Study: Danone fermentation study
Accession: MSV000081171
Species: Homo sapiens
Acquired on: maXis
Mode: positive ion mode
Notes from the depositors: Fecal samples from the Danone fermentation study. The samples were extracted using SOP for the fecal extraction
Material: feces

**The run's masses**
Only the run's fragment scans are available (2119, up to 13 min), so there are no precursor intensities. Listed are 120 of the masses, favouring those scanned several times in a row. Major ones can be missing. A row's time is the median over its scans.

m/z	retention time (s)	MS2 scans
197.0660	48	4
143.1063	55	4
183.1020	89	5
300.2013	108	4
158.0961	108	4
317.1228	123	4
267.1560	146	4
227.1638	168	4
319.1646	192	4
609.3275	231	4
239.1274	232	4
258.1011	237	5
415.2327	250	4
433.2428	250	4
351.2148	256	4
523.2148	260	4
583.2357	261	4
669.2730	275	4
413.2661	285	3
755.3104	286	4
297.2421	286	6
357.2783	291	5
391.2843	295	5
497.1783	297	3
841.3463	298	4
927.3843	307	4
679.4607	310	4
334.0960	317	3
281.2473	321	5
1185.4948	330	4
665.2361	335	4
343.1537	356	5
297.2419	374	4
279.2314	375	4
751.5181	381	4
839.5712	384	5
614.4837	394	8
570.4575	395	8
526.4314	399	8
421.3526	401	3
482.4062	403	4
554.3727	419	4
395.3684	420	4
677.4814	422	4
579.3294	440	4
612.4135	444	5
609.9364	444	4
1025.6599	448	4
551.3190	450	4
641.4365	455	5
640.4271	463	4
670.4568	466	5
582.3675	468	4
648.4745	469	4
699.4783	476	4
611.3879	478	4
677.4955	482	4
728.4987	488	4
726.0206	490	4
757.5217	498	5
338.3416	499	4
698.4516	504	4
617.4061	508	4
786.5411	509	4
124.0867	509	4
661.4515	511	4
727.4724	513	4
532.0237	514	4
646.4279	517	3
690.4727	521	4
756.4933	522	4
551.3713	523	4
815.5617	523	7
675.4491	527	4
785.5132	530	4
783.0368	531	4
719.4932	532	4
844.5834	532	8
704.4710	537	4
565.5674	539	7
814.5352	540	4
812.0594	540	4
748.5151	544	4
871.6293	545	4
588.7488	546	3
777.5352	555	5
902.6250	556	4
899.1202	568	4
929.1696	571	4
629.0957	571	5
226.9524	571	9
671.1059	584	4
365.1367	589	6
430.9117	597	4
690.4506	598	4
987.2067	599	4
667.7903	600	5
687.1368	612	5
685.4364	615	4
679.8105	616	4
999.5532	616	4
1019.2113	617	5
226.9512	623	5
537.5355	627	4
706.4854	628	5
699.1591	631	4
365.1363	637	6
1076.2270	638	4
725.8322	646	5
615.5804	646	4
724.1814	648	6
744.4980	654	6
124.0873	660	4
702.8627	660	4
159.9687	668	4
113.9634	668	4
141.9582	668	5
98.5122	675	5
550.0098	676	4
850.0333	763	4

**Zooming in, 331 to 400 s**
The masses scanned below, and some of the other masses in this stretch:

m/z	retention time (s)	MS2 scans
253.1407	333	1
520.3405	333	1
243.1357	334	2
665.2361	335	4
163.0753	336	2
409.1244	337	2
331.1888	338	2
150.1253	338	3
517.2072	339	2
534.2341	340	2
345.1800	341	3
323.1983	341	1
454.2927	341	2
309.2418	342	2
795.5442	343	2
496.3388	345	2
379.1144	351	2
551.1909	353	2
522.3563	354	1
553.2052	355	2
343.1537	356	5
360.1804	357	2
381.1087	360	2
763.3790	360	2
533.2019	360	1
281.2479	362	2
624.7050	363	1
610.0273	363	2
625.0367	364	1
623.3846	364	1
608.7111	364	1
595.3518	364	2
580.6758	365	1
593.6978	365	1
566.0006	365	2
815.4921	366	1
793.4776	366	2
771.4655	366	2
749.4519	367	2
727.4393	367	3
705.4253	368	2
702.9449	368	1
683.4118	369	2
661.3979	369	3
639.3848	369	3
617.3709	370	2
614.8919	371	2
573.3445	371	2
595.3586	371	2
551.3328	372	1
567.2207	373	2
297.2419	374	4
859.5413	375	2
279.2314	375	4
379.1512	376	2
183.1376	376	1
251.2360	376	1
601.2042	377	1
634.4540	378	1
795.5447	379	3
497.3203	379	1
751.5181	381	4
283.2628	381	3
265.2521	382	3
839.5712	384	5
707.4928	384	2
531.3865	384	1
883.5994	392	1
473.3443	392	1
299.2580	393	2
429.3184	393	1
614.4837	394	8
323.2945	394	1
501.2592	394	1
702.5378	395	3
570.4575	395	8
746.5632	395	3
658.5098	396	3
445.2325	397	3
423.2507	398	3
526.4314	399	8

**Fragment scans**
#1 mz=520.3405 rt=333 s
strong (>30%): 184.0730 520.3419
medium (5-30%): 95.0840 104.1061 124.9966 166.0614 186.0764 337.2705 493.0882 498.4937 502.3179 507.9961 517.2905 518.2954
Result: Level 3: LPC 18:2 | C26H50NO7P | [M+H]+.
Assigned peaks:
  104.1061 C5H14NO+
  184.0730 C5H15NO4P+
  520.3419 precursor

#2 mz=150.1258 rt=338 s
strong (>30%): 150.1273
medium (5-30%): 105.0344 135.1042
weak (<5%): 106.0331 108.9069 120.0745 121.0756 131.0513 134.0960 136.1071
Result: Composition C10H16N+; not identified further. Estimated probability 0.91.
Assigned peaks:
  134.0960 C9H12N+ (CH4 lost)
  135.1042 C9H13N+•
  150.1273 precursor

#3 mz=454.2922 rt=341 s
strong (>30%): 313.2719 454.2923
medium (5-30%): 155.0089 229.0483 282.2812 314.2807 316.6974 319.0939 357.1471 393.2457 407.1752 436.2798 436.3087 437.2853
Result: LPE 16:0, C21H44NO7P, [M+H]+; lysophosphatidylethanolamine by its class-specific fragments.
Assigned peaks:
  313.2719 C19H37O3+
  436.2798 C21H43NO6P+ (H2O lost)
  454.2923 precursor

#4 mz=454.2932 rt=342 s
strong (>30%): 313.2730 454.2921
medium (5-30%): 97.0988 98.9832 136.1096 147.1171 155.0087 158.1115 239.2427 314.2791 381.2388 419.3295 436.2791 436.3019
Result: [M+H]+ of LPE 16:0, C21H44NO7P (rule-based lipid annotation). The spectrum gives chain length, not branching or attachment site.
Assigned peaks:
  98.9832 H4O4P+
  147.1171 C11H15+
  313.2730 C19H37O3+
  381.2388 C18H38O6P+ (C3H7NO lost)
  436.2791 C21H43NO6P+ (H2O lost)
  454.2921 precursor

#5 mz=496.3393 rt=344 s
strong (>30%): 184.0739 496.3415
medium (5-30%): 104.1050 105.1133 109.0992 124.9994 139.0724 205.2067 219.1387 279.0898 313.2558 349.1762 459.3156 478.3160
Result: Composition C24H51NO7P+; not identified further. Estimated probability 0.98. Likely class: Glycerophospholipids.
Assigned peaks:
  124.9994 C2H6O4P+
  184.0739 C5H15NO4P+
  219.1387 C14H19O2+
  496.3415 precursor

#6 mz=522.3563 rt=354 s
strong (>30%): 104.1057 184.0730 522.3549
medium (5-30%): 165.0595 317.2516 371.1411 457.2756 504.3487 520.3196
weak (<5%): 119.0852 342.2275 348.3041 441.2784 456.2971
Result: LPC 18:1, C26H52NO7P, [M+H]+; lysophosphatidylcholine by its class-specific fragments.
Assigned peaks:
  119.0852 C9H11+
  184.0730 C5H15NO4P+
  441.2784 C24H42O5P+
  522.3549 precursor

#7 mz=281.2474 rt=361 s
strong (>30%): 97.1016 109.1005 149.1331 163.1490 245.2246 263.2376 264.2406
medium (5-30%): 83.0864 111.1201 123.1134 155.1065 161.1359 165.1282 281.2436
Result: Composition C18H33O2+; not identified further. Estimated probability 1.00.
Assigned peaks:
  83.0864 C6H11+
  97.1016 C7H13+
  109.1005 C8H13+
  149.1331 C11H17+
  155.1065 C9H15O2+
  245.2246 C18H29+ (2 H2O lost)
  263.2376 C18H31O+ (H2O lost)

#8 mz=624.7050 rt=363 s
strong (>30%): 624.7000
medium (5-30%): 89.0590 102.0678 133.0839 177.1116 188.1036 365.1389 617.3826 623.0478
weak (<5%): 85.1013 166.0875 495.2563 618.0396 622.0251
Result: Fragments with one fitting formula: 89.0590 C4H9O2+, 85.1013 C6H13+. Formula: undetermined. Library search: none.

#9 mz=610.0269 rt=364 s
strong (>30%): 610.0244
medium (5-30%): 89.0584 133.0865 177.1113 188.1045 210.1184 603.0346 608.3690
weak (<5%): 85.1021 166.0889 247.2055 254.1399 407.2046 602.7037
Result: Fragments with one fitting formula: 133.0865 C6H13O3+. Formula: undetermined. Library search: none.

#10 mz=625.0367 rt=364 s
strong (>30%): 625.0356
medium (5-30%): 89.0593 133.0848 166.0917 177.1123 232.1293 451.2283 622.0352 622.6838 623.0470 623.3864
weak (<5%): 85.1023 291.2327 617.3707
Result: Fragments with one fitting formula: 89.0593 C4H9O2+. Formula: undetermined. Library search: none.

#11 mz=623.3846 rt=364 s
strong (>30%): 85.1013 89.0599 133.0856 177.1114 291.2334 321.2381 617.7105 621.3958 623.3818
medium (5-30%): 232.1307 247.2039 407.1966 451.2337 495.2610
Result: Fragments with one fitting formula: 89.0599 C4H9O2+, 85.1013 C6H13+. Formula: undetermined. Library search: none.

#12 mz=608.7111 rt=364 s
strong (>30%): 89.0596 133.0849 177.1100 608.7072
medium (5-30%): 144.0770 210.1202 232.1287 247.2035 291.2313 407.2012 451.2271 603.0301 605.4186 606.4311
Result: Fragments with one fitting formula: 89.0596 C4H9O2+. Formula: undetermined. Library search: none.

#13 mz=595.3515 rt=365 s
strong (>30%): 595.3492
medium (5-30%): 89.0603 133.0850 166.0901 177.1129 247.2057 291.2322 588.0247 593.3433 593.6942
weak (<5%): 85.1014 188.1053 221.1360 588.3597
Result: Fragments with one fitting formula: 89.0603 C4H9O2+, 85.1014 C6H13+. Formula: undetermined. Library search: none.

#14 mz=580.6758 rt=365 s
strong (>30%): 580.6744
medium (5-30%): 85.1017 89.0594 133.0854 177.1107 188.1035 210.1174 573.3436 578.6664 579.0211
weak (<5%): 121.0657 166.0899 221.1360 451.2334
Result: Fragments with one fitting formula: 89.0594 C4H9O2+, 85.1017 C6H13+. Formula: undetermined. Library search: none.

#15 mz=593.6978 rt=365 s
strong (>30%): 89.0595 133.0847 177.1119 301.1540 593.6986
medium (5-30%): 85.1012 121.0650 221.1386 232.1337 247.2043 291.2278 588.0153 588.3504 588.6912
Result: Fragments with one fitting formula: 121.0650 C8H9O+, 89.0595 C4H9O2+, 85.1012 C6H13+. Formula: undetermined. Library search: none.

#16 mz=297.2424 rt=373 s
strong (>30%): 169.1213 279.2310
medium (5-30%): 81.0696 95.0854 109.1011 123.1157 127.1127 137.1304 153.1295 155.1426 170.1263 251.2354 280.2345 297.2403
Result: Composition C18H33O3+; not identified further. Estimated probability 1.00.
Assigned peaks:
  81.0696 C6H9+
  95.0854 C7H11+
  109.1011 C8H13+
  123.1157 C9H15+
  155.1426 C10H19O+
  169.1213 C10H17O2+
  251.2354 C17H31O+ (CH2O2 lost)
  279.2310 C18H31O2+ (H2O lost)
  297.2403 precursor

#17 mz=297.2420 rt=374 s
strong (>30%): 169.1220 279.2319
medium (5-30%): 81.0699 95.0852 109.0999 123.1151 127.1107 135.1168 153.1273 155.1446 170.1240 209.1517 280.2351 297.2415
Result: Composition C18H33O3+; not identified further. Estimated probability 1.00.
Assigned peaks:
  81.0699 C6H9+
  95.0852 C7H11+
  127.1107 C8H15O+
  135.1168 C10H15+
  153.1273 C10H17O+
  169.1220 C10H17O2+
  279.2319 C18H31O2+ (H2O lost)
  297.2415 precursor

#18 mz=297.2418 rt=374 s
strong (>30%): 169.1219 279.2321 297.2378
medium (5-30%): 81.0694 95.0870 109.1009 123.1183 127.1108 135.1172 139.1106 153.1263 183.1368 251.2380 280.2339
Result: Composition C18H33O3+; not identified further. Estimated probability 1.00.
Assigned peaks:
  81.0694 C6H9+
  109.1009 C8H13+
  127.1108 C8H15O+
  135.1172 C10H15+
  139.1106 C9H15O+
  153.1263 C10H17O+
  169.1219 C10H17O2+
  183.1368 C11H19O2+
  251.2380 C17H31O+ (CH2O2 lost)
  279.2321 C18H31O2+ (H2O lost)

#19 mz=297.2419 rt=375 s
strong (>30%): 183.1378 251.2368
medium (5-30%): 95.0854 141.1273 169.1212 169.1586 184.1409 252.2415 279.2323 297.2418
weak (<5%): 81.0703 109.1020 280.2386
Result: Composition C18H33O3+; not identified further. Estimated probability 0.99.
Assigned peaks:
  81.0703 C6H9+
  95.0854 C7H11+
  141.1273 C9H17O+
  169.1212 C10H17O2+
  169.1586 C11H21O+
  183.1378 C11H19O2+
  251.2368 C17H31O+ (CH2O2 lost)
  279.2323 C18H31O2+ (H2O lost)
  297.2418 precursor

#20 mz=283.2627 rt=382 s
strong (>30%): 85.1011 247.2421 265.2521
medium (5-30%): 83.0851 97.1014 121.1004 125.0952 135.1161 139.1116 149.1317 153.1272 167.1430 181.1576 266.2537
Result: Composition C18H35O2+; not identified further. Estimated probability 1.00.
Assigned peaks:
  83.0851 C6H11+
  85.1011 C6H13+
  97.1014 C7H13+
  121.1004 C9H13+
  125.0952 C8H13O+
  135.1161 C10H15+
  139.1116 C9H15O+
  149.1317 C11H17+
  153.1272 C10H17O+
  167.1430 C11H19O+
  181.1576 C12H21O+
  247.2421 C18H31+ (2 H2O lost)
  265.2521 C18H33O+ (H2O lost)

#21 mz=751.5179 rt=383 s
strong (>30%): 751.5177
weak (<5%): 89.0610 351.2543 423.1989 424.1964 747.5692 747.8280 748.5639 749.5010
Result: Best ion formula, uncertain: C37H76NaO13+. Another ion of the same compound would help confirm this.

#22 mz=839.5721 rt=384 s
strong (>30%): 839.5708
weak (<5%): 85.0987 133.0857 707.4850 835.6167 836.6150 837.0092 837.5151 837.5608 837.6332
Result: Best ion formula, uncertain: C41H84NaO15+. Another ion of the same compound would help confirm this.

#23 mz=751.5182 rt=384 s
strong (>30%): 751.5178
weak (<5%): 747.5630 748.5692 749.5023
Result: Best ion formula, uncertain: C37H76NaO13+. Another ion of the same compound would help confirm this.

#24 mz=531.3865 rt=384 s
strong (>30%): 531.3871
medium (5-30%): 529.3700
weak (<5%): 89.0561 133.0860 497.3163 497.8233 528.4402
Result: Best ion formula, uncertain: C27H56NaO8+. Another ion of the same compound would help confirm this.

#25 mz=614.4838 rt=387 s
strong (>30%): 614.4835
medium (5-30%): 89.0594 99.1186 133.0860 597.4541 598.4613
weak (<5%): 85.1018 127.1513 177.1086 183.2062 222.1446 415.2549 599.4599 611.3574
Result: Tentatively CCCCCCCCCCCCCOCCOCCOCCOCCOCCOCCOCCOCCOCCO or a related isomer (C31H64O10, [M+NH4]+). Estimated probability 0.51.
Assigned peaks:
  85.1018 C6H13+
  89.0594 C4H9O2+
  133.0860 C6H13O3+
  415.2549 C18H39O10+
  597.4541 C31H65O10+ (NH3 lost)
  614.4835 precursor
Possible structures for C31H64O10 [M+NH4]+ (probability):
  37% CCCCCCCCCCCCCOCCOCCOCCOCCOCCOCCOCCOCCOCCO
  6% CC(C)CCCCCCCCCCOCCOCCOCCOCCOCCOCCOCCOCCOCCO
  4% CCCCCCCCCCC(C)COCCOCCOCCOCCOCCOCCOCCOCCOCCO
  53% something else

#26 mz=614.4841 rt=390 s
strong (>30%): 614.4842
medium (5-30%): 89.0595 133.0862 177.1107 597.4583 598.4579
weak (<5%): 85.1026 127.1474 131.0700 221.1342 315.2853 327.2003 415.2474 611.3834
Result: Tentatively CCCCCCCCCCCCCOCCOCCOCCOCCOCCOCCOCCOCCOCCO or a related isomer (C31H64O10, [M+NH4]+). Estimated probability 0.51. Likely class: Organooxygen compounds.
Assigned peaks:
  89.0595 C4H9O2+
  127.1474 C9H19+
  131.0700 C6H11O3+
  133.0862 C6H13O3+
  327.2003 C14H31O8+
  597.4583 C31H65O10+ (NH3 lost)
  614.4842 precursor
Possible structures for C31H64O10 [M+NH4]+ (probability):
  37% CCCCCCCCCCCCCOCCOCCOCCOCCOCCOCCOCCOCCOCCO
  6% CC(C)CCCCCCCCCCOCCOCCOCCOCCOCCOCCOCCOCCOCCO
  4% CCCCCCCCCCC(C)COCCOCCOCCOCCOCCOCCOCCOCCOCCO
  53% something else

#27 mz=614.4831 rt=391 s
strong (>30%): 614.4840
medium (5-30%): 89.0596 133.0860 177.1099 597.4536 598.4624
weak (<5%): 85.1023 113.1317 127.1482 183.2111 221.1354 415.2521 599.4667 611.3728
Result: Tentatively CCCCCCCCCCCCCOCCOCCOCCOCCOCCOCCOCCOCCOCCO or a related isomer (C31H64O10, [M+NH4]+). Estimated probability 0.51. Likely class: Organooxygen compounds.
Assigned peaks:
  89.0596 C4H9O2+
  113.1317 C8H17+
  127.1482 C9H19+
  133.0860 C6H13O3+
  183.2111 C13H27+
  415.2521 C18H39O10+
  597.4536 C31H65O10+ (NH3 lost)
  614.4840 precursor
Possible structures for C31H64O10 [M+NH4]+ (probability):
  37% CCCCCCCCCCCCCOCCOCCOCCOCCOCCOCCOCCOCCOCCO
  6% CC(C)CCCCCCCCCCOCCOCCOCCOCCOCCOCCOCCOCCOCCO
  4% CCCCCCCCCCC(C)COCCOCCOCCOCCOCCOCCOCCOCCOCCO
  53% something else

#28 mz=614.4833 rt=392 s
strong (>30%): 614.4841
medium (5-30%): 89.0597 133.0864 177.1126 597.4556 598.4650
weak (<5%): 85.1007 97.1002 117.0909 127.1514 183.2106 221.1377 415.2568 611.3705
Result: Tentatively CCCCCCCCCCCCCOCCOCCOCCOCCOCCOCCOCCOCCOCCO or a related isomer (C31H64O10, [M+NH4]+). Estimated probability 0.51. Likely class: Organooxygen compounds.
Assigned peaks:
  85.1007 C6H13+
  89.0597 C4H9O2+
  97.1002 C7H13+
  117.0909 C6H13O2+
  133.0864 C6H13O3+
  177.1126 C8H17O4+
  183.2106 C13H27+
  221.1377 C10H21O5+
  597.4556 C31H65O10+ (NH3 lost)
  614.4841 precursor
Possible structures for C31H64O10 [M+NH4]+ (probability):
  37% CCCCCCCCCCCCCOCCOCCOCCOCCOCCOCCOCCOCCOCCO
  6% CC(C)CCCCCCCCCCOCCOCCOCCOCCOCCOCCOCCOCCOCCO
  4% CCCCCCCCCCC(C)COCCOCCOCCOCCOCCOCCOCCOCCOCCO
  53% something else

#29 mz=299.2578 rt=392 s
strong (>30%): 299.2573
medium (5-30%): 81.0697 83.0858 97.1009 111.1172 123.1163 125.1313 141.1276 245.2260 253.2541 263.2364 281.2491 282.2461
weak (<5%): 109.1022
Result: Composition C18H35O3+; not identified further. A better scan would help confirm this.

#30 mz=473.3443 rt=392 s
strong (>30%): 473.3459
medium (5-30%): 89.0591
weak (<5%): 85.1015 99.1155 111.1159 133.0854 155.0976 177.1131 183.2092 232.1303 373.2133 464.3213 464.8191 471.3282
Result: Ion C24H50NaO7+, likely [M+Na]+ of C24H50O7; structure open.

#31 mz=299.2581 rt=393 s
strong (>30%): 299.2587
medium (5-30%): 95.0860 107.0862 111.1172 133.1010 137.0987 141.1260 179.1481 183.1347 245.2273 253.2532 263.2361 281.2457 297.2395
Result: Composition C18H35O3+; not identified further.

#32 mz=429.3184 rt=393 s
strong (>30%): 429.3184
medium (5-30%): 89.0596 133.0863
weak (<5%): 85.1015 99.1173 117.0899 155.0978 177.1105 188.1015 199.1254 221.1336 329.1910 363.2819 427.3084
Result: Best ion formula, uncertain: C22H46NaO6+. A better scan would help confirm this.

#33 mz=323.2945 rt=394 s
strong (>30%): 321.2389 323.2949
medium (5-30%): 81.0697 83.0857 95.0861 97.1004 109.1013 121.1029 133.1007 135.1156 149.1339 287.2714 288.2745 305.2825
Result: Composition C21H39O2+; not identified further. A better scan would help confirm this.

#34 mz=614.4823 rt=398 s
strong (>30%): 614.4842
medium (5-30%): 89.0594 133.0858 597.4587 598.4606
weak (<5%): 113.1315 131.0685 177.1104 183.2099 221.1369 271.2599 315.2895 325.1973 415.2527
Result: Tentatively CCCCCCCCCCCCCOCCOCCOCCOCCOCCOCCOCCOCCOCCO or a related isomer (C31H64O10, [M+NH4]+). Estimated probability 0.51. Likely class: Organooxygen compounds.
Assigned peaks:
  89.0594 C4H9O2+
  113.1315 C8H17+
  133.0858 C6H13O3+
  183.2099 C13H27+
  221.1369 C10H21O5+
  315.2895 C19H39O3+
  415.2527 C18H39O10+
  597.4587 C31H65O10+ (NH3 lost)
  614.4842 precursor
Possible structures for C31H64O10 [M+NH4]+ (probability):
  37% CCCCCCCCCCCCCOCCOCCOCCOCCOCCOCCOCCOCCOCCO
  6% CC(C)CCCCCCCCCCOCCOCCOCCOCCOCCOCCOCCOCCOCCO
  4% CCCCCCCCCCC(C)COCCOCCOCCOCCOCCOCCOCCOCCOCCO
  53% something else

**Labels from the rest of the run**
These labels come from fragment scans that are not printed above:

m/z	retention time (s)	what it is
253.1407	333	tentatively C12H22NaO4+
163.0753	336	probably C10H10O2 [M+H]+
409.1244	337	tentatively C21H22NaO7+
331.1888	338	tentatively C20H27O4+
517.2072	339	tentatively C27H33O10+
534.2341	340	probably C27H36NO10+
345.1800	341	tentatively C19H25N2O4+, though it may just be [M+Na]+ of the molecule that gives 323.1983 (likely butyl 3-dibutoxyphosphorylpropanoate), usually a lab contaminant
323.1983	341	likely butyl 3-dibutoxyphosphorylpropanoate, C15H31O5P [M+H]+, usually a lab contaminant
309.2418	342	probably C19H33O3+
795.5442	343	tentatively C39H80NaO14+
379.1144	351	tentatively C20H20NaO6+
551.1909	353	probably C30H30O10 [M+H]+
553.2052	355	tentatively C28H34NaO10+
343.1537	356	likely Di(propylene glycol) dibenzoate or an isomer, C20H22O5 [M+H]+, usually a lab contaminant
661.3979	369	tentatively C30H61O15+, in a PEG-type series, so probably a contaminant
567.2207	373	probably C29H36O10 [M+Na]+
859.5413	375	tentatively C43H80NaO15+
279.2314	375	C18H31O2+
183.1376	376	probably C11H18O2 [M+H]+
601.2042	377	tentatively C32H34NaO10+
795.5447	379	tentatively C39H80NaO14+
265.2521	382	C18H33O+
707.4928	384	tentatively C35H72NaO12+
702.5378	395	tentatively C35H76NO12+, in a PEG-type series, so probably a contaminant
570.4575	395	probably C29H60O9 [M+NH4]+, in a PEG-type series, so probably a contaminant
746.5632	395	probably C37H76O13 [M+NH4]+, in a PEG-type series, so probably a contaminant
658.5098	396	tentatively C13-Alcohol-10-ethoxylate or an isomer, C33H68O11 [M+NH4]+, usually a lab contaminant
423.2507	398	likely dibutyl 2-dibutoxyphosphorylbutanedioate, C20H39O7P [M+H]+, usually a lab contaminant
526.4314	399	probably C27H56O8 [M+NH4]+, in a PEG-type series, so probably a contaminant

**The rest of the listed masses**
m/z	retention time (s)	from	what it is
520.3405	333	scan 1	LPC 18:2, C26H50NO7P [M+H]+
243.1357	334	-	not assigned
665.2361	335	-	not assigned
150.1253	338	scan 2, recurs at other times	C10H16N+ (perhaps background, or a peak's tail)
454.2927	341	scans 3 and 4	LPE 16:0, C21H44NO7P [M+H]+
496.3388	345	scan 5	C24H51NO7P+
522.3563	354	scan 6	LPC 18:1, C26H52NO7P [M+H]+
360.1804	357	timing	probably [M+NH4]+ of the molecule that gives 343.1537 (likely Di(propylene glycol) dibenzoate or an isomer), usually a lab contaminant
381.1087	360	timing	probably [M+K]+ of the molecule that gives 343.1537 (likely Di(propylene glycol) dibenzoate or an isomer), usually a lab contaminant
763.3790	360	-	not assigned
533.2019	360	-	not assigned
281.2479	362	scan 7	C18H33O2+
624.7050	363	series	likely a PEG-type polymer or detergent, in a series 44.026 Da apart in neutral mass
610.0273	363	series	likely a PEG-type polymer or detergent, in a series 44.026 Da apart in neutral mass
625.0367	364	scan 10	not assigned
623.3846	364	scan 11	not assigned
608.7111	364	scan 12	not assigned
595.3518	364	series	likely a PEG-type polymer or detergent, in a series 44.026 Da apart in neutral mass
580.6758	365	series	likely a PEG-type polymer or detergent, in a series 44.026 Da apart in neutral mass
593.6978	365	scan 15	not assigned
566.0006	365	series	likely a PEG-type polymer or detergent, in a series 44.026 Da apart in neutral mass
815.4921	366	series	likely a PEG-type polymer or detergent, in a series 44.026 Da apart in neutral mass
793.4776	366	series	likely a PEG-type polymer or detergent, in a series 44.026 Da apart in neutral mass
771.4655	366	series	likely a PEG-type polymer or detergent, in a series 44.026 Da apart in neutral mass
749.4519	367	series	likely a PEG-type polymer or detergent, in a series 44.026 Da apart in neutral mass
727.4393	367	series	likely a PEG-type polymer or detergent, in a series 44.026 Da apart in neutral mass
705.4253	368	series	likely a PEG-type polymer or detergent, in a series 44.026 Da apart in neutral mass
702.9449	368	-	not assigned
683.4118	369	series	likely a PEG-type polymer or detergent, in a series 44.026 Da apart in neutral mass
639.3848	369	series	likely a PEG-type polymer or detergent, in a series 44.026 Da apart in neutral mass
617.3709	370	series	likely a PEG-type polymer or detergent, in a series 44.026 Da apart in neutral mass
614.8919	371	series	likely a PEG-type polymer or detergent, in a series 44.026 Da apart in neutral mass
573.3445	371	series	likely a PEG-type polymer or detergent, in a series 44.026 Da apart in neutral mass
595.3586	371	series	likely a PEG-type polymer or detergent, in a series 44.026 Da apart in neutral mass
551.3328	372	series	likely a PEG-type polymer or detergent, in a series 44.026 Da apart in neutral mass
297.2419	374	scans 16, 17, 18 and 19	C18H33O3+
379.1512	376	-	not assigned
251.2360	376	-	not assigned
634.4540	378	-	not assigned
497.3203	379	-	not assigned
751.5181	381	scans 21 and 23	tentatively C37H76NaO13+
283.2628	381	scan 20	C18H35O2+
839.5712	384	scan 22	tentatively C41H84NaO15+
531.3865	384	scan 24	tentatively C27H56NaO8+
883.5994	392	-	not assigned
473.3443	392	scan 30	probably C24H50O7 [M+Na]+
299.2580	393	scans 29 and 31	probably C18H35O3+
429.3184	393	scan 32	tentatively C22H46NaO6+
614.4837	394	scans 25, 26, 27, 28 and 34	tentatively CCCCCCCCCCCCCOCCOCCOCCOCCOCCOCCOCCOCCOCCO or an isomer, C31H64O10 [M+NH4]+, usually a lab contaminant
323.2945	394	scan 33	probably C21H39O2+
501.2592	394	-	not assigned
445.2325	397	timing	probably [M+Na]+ of the molecule that gives 423.2507 (likely dibutyl 2-dibutoxyphosphorylbutanedioate), usually a lab contaminant

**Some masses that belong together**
- At 356 s, 3 masses probably come from one molecule, likely Di(propylene glycol) dibenzoate or an isomer (C20H22O5), usually a lab contaminant: 343.1537 [M+H]+, 360.1804 [M+NH4]+ and 381.1087 [M+K]+.
- At 398 s, 2 masses probably come from one molecule, likely dibutyl 2-dibutoxyphosphorylbutanedioate (C20H39O7P), usually a lab contaminant: 423.2507 [M+H]+ and 445.2325 [M+Na]+.